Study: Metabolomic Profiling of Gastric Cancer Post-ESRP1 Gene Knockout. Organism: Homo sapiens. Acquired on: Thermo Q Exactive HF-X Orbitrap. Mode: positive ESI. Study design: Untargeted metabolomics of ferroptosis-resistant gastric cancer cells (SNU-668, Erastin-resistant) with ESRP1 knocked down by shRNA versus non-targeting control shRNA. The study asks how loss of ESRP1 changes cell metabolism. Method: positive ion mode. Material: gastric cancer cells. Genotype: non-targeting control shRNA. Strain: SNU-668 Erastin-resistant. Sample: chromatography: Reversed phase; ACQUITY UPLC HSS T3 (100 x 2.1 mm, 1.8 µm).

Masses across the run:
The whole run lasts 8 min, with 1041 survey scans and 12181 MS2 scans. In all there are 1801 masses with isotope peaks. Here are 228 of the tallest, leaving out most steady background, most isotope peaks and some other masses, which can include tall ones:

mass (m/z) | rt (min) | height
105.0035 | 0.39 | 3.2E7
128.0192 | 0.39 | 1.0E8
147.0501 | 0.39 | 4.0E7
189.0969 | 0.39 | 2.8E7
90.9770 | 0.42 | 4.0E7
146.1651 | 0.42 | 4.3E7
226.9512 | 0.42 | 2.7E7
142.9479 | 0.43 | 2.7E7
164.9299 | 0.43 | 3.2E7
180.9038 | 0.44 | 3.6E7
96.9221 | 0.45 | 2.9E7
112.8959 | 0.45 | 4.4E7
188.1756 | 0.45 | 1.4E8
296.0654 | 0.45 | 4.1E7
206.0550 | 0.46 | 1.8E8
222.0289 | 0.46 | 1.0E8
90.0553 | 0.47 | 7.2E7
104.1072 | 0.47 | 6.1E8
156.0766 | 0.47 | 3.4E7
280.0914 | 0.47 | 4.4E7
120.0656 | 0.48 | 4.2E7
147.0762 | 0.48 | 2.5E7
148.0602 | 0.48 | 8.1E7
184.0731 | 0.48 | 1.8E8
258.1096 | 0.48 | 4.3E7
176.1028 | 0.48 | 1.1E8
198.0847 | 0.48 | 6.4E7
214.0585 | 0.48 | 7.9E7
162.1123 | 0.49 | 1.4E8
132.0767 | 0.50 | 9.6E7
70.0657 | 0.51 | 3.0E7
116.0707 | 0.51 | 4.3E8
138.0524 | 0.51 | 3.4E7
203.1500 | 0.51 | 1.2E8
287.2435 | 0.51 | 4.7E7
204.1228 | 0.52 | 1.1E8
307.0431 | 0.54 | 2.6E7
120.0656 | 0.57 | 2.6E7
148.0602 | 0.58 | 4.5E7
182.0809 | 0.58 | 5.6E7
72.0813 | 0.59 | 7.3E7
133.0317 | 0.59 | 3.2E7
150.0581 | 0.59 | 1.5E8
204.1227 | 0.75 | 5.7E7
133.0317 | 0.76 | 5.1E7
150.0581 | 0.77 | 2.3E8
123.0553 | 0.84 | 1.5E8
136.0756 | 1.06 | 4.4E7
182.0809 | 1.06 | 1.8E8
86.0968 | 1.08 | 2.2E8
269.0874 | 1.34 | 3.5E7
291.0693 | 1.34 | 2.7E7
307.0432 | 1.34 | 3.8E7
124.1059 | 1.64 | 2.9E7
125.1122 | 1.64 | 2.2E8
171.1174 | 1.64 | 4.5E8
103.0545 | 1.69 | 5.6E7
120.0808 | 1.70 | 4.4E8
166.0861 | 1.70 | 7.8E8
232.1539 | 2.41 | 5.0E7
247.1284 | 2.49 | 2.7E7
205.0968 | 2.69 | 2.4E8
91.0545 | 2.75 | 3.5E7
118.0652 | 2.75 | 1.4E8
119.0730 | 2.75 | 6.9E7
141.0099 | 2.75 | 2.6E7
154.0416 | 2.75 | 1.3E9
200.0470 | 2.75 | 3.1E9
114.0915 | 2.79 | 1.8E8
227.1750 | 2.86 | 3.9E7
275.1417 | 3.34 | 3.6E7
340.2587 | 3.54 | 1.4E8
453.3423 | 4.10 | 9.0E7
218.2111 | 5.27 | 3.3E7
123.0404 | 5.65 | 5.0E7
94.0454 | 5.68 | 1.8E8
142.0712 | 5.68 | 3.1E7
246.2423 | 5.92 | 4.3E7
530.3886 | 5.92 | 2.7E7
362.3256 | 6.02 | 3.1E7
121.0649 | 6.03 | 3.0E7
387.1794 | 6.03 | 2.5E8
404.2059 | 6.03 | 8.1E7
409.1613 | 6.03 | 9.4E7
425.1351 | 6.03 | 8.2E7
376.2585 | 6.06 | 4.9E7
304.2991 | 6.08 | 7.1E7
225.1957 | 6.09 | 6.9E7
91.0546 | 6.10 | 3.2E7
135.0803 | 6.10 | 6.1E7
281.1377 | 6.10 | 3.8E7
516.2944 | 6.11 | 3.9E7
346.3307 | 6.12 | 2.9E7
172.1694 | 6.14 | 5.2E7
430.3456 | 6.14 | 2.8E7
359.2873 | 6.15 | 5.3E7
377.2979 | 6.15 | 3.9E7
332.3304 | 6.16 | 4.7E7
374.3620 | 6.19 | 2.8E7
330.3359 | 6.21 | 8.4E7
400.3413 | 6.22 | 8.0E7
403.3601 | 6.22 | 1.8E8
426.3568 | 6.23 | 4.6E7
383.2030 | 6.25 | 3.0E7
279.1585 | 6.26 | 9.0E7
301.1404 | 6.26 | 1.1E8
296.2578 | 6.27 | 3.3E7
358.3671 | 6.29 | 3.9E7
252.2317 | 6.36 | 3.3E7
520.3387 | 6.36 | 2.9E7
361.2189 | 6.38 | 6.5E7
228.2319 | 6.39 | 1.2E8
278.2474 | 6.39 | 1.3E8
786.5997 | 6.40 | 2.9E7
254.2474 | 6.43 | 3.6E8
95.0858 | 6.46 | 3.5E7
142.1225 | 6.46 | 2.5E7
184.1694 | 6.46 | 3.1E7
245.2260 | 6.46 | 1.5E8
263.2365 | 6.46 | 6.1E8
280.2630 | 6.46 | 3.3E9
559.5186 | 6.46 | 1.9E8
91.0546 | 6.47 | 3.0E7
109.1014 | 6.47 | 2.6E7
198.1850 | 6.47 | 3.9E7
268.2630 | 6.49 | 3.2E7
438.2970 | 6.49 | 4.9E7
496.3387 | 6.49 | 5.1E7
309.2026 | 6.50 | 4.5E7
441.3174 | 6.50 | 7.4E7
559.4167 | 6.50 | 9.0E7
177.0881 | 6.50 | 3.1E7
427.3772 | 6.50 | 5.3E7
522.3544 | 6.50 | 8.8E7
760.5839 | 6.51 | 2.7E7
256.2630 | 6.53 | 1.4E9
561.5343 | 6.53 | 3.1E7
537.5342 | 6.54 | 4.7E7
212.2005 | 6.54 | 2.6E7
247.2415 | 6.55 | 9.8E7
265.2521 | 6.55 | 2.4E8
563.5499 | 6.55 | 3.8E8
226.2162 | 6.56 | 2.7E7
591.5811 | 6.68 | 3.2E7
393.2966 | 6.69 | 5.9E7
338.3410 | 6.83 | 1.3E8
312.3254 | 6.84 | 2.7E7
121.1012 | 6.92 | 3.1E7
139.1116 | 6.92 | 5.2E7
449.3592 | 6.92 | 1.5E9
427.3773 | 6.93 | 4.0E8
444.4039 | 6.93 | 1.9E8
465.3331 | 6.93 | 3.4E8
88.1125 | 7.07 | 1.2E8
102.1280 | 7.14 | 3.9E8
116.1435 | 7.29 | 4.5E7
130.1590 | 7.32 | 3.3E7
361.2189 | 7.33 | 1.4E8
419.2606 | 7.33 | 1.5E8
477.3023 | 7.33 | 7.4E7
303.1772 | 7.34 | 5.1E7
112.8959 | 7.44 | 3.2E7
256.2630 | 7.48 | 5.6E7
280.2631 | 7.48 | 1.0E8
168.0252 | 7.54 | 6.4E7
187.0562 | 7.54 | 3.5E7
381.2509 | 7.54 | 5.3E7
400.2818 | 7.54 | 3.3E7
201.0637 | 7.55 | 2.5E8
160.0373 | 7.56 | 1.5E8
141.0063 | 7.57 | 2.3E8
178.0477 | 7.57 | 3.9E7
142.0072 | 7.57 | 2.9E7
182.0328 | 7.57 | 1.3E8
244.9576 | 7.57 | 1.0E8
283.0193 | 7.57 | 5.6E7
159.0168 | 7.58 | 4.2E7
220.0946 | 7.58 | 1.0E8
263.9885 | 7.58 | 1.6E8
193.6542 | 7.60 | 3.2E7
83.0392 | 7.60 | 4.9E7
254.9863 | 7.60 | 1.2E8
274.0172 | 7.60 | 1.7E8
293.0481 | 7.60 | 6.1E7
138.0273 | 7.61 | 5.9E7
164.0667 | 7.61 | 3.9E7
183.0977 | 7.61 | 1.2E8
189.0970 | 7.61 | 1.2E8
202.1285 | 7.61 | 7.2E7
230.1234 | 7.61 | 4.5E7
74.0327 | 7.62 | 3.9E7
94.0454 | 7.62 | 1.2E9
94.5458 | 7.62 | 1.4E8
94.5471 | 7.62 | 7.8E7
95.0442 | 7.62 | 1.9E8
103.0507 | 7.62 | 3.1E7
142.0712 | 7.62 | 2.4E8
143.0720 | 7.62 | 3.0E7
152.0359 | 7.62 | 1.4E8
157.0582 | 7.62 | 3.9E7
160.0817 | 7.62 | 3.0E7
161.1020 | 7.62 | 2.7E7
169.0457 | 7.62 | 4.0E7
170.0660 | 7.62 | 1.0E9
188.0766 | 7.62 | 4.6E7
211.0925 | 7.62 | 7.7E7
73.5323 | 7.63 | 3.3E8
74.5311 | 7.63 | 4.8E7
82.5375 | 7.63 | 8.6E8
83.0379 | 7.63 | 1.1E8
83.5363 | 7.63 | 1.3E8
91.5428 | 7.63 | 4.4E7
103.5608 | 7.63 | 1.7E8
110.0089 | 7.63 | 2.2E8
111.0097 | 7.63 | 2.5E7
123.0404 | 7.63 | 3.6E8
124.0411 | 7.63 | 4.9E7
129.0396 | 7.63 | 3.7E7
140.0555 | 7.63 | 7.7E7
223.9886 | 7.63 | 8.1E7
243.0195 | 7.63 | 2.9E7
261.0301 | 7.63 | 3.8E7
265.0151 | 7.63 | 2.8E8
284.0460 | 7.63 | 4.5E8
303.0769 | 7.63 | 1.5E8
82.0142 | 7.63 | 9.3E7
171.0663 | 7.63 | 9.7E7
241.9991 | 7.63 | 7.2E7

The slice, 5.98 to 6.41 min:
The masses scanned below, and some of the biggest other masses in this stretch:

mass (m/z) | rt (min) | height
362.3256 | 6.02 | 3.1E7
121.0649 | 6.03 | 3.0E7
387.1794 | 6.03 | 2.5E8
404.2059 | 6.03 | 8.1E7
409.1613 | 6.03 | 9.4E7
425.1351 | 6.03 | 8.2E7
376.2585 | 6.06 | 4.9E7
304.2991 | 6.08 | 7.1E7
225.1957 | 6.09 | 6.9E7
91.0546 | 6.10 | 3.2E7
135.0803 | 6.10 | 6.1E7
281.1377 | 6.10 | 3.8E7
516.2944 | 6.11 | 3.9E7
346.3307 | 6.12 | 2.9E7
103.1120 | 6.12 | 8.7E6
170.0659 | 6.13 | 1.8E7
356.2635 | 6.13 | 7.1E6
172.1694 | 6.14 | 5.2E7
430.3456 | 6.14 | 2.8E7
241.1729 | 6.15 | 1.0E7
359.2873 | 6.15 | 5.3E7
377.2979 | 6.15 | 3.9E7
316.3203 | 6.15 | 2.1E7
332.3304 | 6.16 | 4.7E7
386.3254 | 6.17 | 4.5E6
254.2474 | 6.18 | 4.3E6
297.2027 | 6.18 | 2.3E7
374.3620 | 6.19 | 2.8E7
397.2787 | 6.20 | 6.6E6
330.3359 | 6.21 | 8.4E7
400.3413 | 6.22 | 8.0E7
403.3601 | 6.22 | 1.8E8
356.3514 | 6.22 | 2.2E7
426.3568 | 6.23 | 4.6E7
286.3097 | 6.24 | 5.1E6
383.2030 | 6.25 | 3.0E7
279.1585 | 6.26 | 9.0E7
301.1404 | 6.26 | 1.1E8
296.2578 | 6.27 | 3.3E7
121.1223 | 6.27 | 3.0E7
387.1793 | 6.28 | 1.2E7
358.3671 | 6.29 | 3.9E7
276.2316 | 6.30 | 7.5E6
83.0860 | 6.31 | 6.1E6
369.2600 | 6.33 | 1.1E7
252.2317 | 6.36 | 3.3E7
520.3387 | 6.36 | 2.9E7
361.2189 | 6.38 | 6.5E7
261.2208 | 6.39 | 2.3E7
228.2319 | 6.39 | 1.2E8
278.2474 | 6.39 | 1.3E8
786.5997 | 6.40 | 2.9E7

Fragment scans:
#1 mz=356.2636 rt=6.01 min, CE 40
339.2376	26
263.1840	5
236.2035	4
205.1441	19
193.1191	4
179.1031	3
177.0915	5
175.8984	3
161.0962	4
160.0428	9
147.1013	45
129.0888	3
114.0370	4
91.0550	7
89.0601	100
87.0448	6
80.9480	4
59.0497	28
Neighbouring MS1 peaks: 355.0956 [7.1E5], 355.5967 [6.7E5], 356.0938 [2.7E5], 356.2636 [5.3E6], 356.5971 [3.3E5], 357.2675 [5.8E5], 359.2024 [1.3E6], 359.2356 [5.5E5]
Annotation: C16H38NO7+; most likely C16H34O7 as [M+NH4]+. No structure assigned. Likely class: Organooxygen compounds.
Possible structures for C16H34O7 [M+NH4]+ (probability): 21% CC(O)COC(C)COC(C)COC(C)COCCOCCO | 5% CC(CO)OCC(C)OCC(C)OCC(C)OCCOCCO (in silico) | 3% OCCCOCCCOCCCOCCCOCCOCCO (in silico) | 71% other
Peaks: 339.2376 = C16H35O7+ (NH3 lost) | 177.0915 = C11H13O2+ | 161.0962 = C11H13O+ | 147.1013 = C7H15O3+ | 91.0550 = C7H7+ | 89.0601 = C4H9O2+ | 87.0448 = C4H7O2+ | 59.0497 = C3H7O+

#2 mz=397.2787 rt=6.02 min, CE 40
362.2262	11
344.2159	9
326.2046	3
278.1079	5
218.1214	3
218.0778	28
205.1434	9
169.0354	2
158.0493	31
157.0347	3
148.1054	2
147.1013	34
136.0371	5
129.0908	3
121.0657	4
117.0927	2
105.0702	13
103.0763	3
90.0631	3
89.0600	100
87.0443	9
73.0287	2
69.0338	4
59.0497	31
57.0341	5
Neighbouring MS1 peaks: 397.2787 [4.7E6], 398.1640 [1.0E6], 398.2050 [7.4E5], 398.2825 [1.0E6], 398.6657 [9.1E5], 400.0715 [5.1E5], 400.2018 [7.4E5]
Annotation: C19H41O8+; most likely C19H40O8 as [M+H]+. No structure assigned.
Possible structures for C19H40O8 [M+H]+ (probability): 11% COCC(O)COC(C)COC(C)COC(C)COC(C)COC(C)CO | 3% CC(CO)OCC(C)OCC(C)OCC(C)OCC(C)OCCOCCO (in silico) | 86% other
Peaks: 205.1434 = C10H21O4+ | 147.1013 = C7H15O3+ | 121.0657 = C8H9O+ | 105.0702 = C8H9+ | 89.0600 = C4H9O2+ | 87.0443 = C4H7O2+ | 59.0497 = C3H7O+ | 57.0341 = C3H5O+

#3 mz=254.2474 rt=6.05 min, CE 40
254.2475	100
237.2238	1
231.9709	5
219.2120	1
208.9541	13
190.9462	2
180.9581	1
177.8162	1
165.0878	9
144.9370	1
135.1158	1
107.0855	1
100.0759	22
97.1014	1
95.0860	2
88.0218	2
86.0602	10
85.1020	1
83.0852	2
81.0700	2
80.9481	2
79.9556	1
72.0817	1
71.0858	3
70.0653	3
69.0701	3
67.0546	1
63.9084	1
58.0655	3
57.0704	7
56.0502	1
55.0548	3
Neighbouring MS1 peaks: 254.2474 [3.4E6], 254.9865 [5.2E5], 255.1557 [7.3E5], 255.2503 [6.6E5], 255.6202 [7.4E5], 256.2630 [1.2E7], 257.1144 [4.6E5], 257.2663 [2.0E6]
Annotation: Composition C16H32NO+; not identified further.
Peaks: 254.2475 = C16H32NO+ precursor | 107.0855 = C8H11+ | 100.0759 = C5H10NO+ | 97.1014 = C7H13+ | 95.0860 = C7H11+ | 86.0602 = C4H8NO+ | 85.1020 = C6H13+ | 83.0852 = C6H11+ | 81.0700 = C6H9+ | 72.0817 = C4H10N+ | 71.0858 = C5H11+ | 70.0653 = C4H8N+ | 69.0701 = C5H9+ | 67.0546 = C5H7+ | 58.0655 = C3H8N+ | 57.0704 = C4H9+ | 56.0502 = C3H6N+ | 55.0548 = C4H7+

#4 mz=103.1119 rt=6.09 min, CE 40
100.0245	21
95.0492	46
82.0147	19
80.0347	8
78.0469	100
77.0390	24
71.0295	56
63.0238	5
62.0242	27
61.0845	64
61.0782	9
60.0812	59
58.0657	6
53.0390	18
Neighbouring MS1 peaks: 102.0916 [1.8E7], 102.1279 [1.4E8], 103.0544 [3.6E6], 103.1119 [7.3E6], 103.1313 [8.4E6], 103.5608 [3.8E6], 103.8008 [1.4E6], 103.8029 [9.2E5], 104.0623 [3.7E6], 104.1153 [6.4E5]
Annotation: Best ion formula, uncertain: C6H15O+. This ion alone may not settle the call. The spectrum may be mixed.

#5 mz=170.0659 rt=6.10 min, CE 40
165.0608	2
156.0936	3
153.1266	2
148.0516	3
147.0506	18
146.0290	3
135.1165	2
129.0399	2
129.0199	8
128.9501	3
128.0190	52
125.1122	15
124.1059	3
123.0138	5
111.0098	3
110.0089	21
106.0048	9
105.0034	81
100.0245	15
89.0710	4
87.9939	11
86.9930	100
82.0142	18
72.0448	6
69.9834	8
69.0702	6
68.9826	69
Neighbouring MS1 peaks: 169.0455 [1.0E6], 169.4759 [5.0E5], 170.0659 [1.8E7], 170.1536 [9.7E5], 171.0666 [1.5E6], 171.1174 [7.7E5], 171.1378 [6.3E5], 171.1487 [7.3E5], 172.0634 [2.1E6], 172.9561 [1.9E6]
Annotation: Likely magnesium adduct ion: MgC6H12NO3+.

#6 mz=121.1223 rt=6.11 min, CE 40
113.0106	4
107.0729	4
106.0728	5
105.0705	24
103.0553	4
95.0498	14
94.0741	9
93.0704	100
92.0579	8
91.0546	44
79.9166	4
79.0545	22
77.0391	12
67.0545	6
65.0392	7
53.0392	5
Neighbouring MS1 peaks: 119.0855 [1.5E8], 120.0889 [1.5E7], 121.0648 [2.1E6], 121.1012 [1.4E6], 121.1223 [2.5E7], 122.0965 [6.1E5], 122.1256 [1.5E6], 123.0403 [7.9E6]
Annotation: No confident match or formula.

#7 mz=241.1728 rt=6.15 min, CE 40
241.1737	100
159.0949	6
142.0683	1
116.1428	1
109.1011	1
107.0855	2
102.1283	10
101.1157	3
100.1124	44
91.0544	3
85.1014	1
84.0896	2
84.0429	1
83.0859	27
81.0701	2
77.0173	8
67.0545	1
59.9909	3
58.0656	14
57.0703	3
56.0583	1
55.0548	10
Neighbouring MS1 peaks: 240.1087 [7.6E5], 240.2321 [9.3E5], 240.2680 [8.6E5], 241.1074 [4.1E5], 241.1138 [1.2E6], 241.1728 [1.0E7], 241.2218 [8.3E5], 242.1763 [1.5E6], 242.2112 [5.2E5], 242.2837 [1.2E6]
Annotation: C13H24N2S, [M+H]+: N,N'-Dicyclohexylthiourea or an isomer (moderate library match). S=C(NC1CCCCC1)NC1CCCCC1.
Peaks: 241.1737 = C13H25N2S+ precursor | 159.0949 = C7H15N2S+ (C6H10 lost) | 142.0683 = C7H12NS+ (C6H13N lost) | 100.1124 = C6H14N+ | 83.0859 = C6H11+ | 59.9909 = CH2NS+ | 55.0548 = C4H7+

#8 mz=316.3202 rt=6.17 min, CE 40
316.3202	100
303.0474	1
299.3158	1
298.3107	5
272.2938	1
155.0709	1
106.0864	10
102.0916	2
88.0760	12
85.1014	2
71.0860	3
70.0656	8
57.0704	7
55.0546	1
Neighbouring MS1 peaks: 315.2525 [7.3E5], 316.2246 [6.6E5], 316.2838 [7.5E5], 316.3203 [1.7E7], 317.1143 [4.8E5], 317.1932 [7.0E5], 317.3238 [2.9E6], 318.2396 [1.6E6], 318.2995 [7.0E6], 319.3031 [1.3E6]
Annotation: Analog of Lauryldiethanolamine (CCCCCCCCCCCCN(CCO)CCO); mass difference +42.0470, +C3H6. Likely C19H41NO2, observed as [M+H]+. Reads as C3H6 more (longer chain).
Peaks: 316.3202 = C19H42NO2+ precursor | 298.3107 = C19H40NO+ (H2O lost) | 106.0864 = C4H12NO2+ | 102.0916 = C5H12NO+ | 88.0760 = C4H10NO+ | 85.1014 = C6H13+ | 71.0860 = C5H11+ | 70.0656 = C4H8N+ | 57.0704 = C4H9+ | 55.0546 = C4H7+

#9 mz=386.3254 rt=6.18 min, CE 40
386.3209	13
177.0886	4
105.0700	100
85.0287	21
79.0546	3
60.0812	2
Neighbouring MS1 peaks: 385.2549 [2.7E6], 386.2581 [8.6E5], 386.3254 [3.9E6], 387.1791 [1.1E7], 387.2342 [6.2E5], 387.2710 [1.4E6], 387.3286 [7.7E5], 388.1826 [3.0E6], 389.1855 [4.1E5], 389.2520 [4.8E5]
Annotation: The ion is best explained as C22H44NO4+.
Peaks: 105.0700 = C8H9+ | 85.0287 = C4H5O2+

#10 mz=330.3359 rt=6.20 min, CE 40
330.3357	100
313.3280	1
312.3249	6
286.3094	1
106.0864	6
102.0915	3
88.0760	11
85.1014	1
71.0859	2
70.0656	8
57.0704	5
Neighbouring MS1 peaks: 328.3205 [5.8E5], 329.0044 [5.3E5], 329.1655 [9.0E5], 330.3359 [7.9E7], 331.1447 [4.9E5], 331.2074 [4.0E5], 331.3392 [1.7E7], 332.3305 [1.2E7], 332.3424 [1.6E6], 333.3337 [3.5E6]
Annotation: Level 3: related to the [M+H]+ ion of Lauryldiethanolamine, CCCCCCCCCCCCN(CCO)CCO, with +C4H8 (+56.0626 Da). Formula C20H43NO2, [M+H]+. Likely change: C4H8 more (longer chain).
Peaks: 330.3357 = C20H44NO2+ precursor | 106.0864 = C4H12NO2+ | 102.0915 = C5H12NO+ | 88.0760 = C4H10NO+ | 85.1014 = C6H13+ | 71.0859 = C5H11+ | 70.0656 = C4H8N+ | 57.0704 = C4H9+

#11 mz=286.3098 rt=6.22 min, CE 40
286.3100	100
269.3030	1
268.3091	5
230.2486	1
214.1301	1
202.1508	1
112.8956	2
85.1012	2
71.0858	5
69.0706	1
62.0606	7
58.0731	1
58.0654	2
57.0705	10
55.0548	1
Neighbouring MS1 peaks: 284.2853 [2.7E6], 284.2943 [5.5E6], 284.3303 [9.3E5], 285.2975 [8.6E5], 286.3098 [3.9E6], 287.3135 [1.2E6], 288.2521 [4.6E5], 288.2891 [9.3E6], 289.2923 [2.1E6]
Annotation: C18H40NO+; most likely C18H39NO as [M+H]+. No structure assigned.
Peaks: 286.3100 = C18H40NO+ precursor | 230.2486 = C14H32NO+ (C4H8 lost) | 85.1012 = C6H13+ | 71.0858 = C5H11+ | 69.0706 = C5H9+ | 62.0606 = C2H8NO+ | 58.0654 = C3H8N+ | 57.0705 = C4H9+ | 55.0548 = C4H7+

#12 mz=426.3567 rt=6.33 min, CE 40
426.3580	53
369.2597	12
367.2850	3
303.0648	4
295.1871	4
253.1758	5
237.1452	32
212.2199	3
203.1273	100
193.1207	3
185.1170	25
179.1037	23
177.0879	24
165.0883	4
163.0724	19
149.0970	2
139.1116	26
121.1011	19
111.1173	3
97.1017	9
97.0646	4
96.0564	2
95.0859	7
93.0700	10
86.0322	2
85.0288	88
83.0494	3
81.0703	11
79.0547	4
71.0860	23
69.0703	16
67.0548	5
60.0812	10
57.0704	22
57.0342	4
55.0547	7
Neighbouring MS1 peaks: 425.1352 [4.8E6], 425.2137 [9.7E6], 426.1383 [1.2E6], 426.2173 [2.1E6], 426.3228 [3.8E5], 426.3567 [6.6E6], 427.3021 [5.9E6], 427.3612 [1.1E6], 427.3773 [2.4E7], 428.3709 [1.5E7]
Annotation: Fragments are those of a acylcarnitine. Mass fits CAR 18:1, C25H47NO4, as [M+H]+. Double-bond position and branching are not determined.
Peaks: 426.3580 = C25H48NO4+ precursor | 203.1273 = C10H19O4+ | 185.1170 = C10H17O3+ | 139.1116 = C9H15O+ | 121.1011 = C9H13+ | 97.1017 = C7H13+ | 97.0646 = C6H9O+ | 95.0859 = C7H11+ | 93.0700 = C7H9+ | 85.0288 = C4H5O2+ | 81.0703 = C6H9+ | 71.0860 = C5H11+ | 69.0703 = C5H9+ | 67.0548 = C5H7+ | 60.0812 = C3H10N+ | 57.0704 = C4H9+ | 55.0547 = C4H7+

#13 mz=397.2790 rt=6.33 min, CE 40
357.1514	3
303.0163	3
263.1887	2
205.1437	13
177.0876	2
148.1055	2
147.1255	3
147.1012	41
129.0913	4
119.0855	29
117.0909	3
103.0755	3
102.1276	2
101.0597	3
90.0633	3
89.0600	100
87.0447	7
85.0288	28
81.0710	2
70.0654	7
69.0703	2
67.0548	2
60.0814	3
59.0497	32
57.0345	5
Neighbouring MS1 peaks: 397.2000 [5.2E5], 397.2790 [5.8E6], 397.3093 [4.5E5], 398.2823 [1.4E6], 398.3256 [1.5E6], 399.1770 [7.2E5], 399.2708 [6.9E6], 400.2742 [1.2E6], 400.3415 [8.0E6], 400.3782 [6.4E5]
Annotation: C19H41O8+; most likely C19H40O8 as [M+H]+. No structure assigned. Likely class: Organooxygen compounds.
Possible structures for C19H40O8 [M+H]+ (probability): 7% CC(CO)OCC(C)OCC(C)OCC(C)OCC(C)OCCOCCO (in silico) | 6% COCC(O)COC(C)COC(C)COC(C)COC(C)COC(C)CO | 87% other
Peaks: 205.1437 = C10H21O4+ | 147.1012 = C7H15O3+ | 129.0913 = C7H13O2+ | 119.0855 = C9H11+ | 89.0600 = C4H9O2+ | 87.0447 = C4H7O2+ | 85.0288 = C4H5O2+ | 59.0497 = C3H7O+ | 57.0345 = C3H5O+

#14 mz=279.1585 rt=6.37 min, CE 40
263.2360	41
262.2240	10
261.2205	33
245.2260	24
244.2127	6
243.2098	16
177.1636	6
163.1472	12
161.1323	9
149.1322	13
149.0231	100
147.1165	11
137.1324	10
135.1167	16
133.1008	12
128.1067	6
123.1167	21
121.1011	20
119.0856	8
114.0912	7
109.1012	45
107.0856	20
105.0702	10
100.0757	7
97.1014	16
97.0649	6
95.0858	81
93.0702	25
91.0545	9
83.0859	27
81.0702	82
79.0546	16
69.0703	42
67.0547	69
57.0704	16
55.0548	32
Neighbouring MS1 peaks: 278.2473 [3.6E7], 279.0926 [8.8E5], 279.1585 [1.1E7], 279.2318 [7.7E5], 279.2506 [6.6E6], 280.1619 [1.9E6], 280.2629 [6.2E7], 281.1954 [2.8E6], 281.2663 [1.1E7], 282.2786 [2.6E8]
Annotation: Best ion formula, uncertain: C16H23O4+.
Peaks: 177.1636 = C13H21+ | 161.1323 = C12H17+ | 149.1322 = C11H17+ | 149.0231 = C8H5O3+ | 147.1165 = C11H15+ | 137.1324 = C10H17+ | 135.1167 = C10H15+ | 133.1008 = C10H13+ | 123.1167 = C9H15+ | 121.1011 = C9H13+ | 119.0856 = C9H11+ | 109.1012 = C8H13+ | 107.0856 = C8H11+ | 105.0702 = C8H9+ | 97.1014 = C7H13+ | 97.0649 = C6H9O+ | 95.0858 = C7H11+ | 93.0702 = C7H9+ | 91.0545 = C7H7+ | 83.0859 = C6H11+ | 81.0702 = C6H9+ | 79.0546 = C6H7+ | 69.0703 = C5H9+ | 67.0547 = C5H7+ | 57.0704 = C4H9+ | 55.0548 = C4H7+

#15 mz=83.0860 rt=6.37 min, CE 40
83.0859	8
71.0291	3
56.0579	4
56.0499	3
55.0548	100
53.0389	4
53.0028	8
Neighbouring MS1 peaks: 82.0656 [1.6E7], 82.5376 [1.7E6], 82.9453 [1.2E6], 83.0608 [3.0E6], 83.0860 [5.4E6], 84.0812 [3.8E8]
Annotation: Mass differences fit C2H4 to 55.0548. Small ions: 55.0548 C4H7+. The spectrum may be mixed.

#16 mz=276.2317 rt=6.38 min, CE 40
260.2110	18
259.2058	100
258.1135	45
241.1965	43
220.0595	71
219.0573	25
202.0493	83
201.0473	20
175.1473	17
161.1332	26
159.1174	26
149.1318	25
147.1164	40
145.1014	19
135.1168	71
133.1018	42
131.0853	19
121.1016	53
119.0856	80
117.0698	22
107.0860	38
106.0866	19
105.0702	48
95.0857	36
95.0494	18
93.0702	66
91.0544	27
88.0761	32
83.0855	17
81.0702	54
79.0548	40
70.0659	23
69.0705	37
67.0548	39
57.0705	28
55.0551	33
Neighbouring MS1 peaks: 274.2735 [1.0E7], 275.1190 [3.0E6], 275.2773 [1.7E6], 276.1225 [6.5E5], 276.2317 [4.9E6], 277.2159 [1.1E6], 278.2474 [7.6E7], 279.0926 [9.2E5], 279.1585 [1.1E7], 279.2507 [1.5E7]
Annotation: Best ion formula, uncertain: C18H30NO+.
Peaks: 259.2058 = C18H27O+ (NH3 lost) | 161.1332 = C12H17+ | 159.1174 = C12H15+ | 149.1318 = C11H17+ | 147.1164 = C11H15+ | 145.1014 = C11H13+ | 135.1168 = C10H15+ | 133.1018 = C10H13+ | 131.0853 = C10H11+ | 121.1016 = C9H13+ | 119.0856 = C9H11+ | 117.0698 = C9H9+ | 107.0860 = C8H11+ | 105.0702 = C8H9+ | 95.0857 = C7H11+ | 95.0494 = C6H7O+ | 93.0702 = C7H9+ | 91.0544 = C7H7+ | 88.0761 = C4H10NO+ | 83.0855 = C6H11+ | 81.0702 = C6H9+ | 79.0548 = C6H7+ | 70.0659 = C4H8N+ | 69.0705 = C5H9+ | 67.0548 = C5H7+ | 57.0705 = C4H9+ | 55.0551 = C4H7+

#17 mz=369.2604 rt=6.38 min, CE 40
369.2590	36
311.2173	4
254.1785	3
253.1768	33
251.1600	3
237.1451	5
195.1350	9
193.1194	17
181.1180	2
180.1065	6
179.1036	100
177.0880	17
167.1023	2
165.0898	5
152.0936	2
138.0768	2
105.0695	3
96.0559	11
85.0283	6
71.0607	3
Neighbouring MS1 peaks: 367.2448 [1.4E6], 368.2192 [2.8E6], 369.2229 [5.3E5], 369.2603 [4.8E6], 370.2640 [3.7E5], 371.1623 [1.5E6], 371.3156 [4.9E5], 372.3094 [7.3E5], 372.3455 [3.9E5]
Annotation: Ranked ion formulas (unconfirmed): C17H33N6O3+, score 0.12. Small ions: 96.0559 C4H6N3+, 85.0283 C4H5O2+.

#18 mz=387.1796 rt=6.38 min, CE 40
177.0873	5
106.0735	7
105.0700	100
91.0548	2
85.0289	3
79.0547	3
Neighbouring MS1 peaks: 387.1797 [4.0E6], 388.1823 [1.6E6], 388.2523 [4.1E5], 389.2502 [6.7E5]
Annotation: Tentatively Cc1ccc(C2OC3COC(c4ccc(C)cc4)OC3C(C(O)CO)O2)cc1 (C22H26O6, [M+H]+).
Possible structures for C22H26O6 [M+H]+ (probability): 59% Cc1ccc(C2OC3COC(c4ccc(C)cc4)OC3C(C(O)CO)O2)cc1 | 41% other
Peaks: 105.0700 = C8H9+

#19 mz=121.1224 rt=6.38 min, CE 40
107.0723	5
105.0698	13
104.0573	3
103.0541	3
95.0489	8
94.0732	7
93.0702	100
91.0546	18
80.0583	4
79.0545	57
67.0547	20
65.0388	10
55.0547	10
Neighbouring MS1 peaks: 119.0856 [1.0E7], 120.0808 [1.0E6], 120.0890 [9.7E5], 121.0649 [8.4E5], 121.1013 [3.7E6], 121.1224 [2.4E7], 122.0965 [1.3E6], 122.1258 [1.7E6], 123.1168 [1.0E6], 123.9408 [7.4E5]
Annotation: Unassigned.

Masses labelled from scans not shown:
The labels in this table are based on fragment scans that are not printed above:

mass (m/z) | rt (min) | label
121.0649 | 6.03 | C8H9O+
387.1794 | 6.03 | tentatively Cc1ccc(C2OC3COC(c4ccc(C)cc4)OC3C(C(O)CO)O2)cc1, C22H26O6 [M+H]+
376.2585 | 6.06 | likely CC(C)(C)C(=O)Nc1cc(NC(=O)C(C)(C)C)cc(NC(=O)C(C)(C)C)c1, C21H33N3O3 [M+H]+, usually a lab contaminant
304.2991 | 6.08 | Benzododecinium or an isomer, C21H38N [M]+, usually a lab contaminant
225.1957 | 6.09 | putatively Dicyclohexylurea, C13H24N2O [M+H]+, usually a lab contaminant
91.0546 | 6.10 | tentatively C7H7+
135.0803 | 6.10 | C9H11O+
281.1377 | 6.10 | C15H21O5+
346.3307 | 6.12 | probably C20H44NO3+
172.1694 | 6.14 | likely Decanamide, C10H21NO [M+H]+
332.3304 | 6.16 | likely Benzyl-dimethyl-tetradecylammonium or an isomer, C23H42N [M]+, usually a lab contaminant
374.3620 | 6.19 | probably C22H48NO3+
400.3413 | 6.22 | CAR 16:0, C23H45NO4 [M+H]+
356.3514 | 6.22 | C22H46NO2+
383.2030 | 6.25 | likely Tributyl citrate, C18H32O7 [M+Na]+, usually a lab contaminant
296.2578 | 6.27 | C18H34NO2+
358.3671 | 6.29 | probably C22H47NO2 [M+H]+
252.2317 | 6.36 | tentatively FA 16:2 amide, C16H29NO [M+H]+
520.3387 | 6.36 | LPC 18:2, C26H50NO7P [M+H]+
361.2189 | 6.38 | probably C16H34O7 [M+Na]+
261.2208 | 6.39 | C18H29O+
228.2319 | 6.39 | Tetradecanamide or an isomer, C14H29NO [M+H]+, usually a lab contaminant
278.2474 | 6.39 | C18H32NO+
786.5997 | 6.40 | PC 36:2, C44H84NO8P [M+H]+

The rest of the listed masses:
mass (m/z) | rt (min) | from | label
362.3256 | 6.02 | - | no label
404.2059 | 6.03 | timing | probably [M+NH4]+ of the molecule that gives 387.1794 (C22H26O6)
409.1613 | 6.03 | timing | probably [M+Na]+ of the molecule that gives 387.1794 (C22H26O6)
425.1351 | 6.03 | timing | probably [M+K]+ of the molecule that gives 387.1794 (C22H26O6)
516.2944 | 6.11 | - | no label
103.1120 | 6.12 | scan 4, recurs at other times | tentatively C6H15O+ (the spectrum may be mixed) (perhaps background, or a peak's tail)
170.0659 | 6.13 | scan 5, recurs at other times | probably a magnesium adduct ion (perhaps background, or a peak's tail)
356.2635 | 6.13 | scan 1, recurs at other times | probably C16H34O7 [M+NH4]+ (perhaps background, or a peak's tail)
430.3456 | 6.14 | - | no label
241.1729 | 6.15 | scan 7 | tentatively N,N'-Dicyclohexylthiourea or an isomer, C13H24N2S [M+H]+, usually a lab contaminant
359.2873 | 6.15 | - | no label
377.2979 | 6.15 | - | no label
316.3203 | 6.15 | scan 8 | probably C19H41NO2 [M+H]+
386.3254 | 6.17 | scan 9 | C22H44NO4+
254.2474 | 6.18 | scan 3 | C16H32NO+
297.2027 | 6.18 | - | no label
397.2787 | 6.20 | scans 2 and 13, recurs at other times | probably C19H40O8 [M+H]+ (perhaps background, or a peak's tail)
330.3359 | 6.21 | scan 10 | probably C20H43NO2 [M+H]+
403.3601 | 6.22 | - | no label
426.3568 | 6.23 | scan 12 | CAR 18:1, C25H47NO4 [M+H]+
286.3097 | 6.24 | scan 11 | probably C18H39NO [M+H]+
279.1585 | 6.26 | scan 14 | tentatively C16H23O4+
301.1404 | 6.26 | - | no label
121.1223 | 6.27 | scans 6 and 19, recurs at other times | no label (perhaps background, or a peak's tail)
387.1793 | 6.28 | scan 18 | tentatively Cc1ccc(C2OC3COC(c4ccc(C)cc4)OC3C(C(O)CO)O2)cc1, C22H26O6 [M+H]+
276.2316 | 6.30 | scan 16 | tentatively C18H30NO+
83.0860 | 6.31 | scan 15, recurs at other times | no label (perhaps background, or a peak's tail)
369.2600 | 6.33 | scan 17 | no label

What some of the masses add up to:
- At 6.03 min, 4 masses probably come from one molecule, tentatively Cc1ccc(C2OC3COC(c4ccc(C)cc4)OC3C(C(O)CO)O2)cc1 (C22H26O6): 387.1794 [M+H]+, 409.1613 [M+Na]+, 404.2059 [M+NH4]+ and 425.1351 [M+K]+.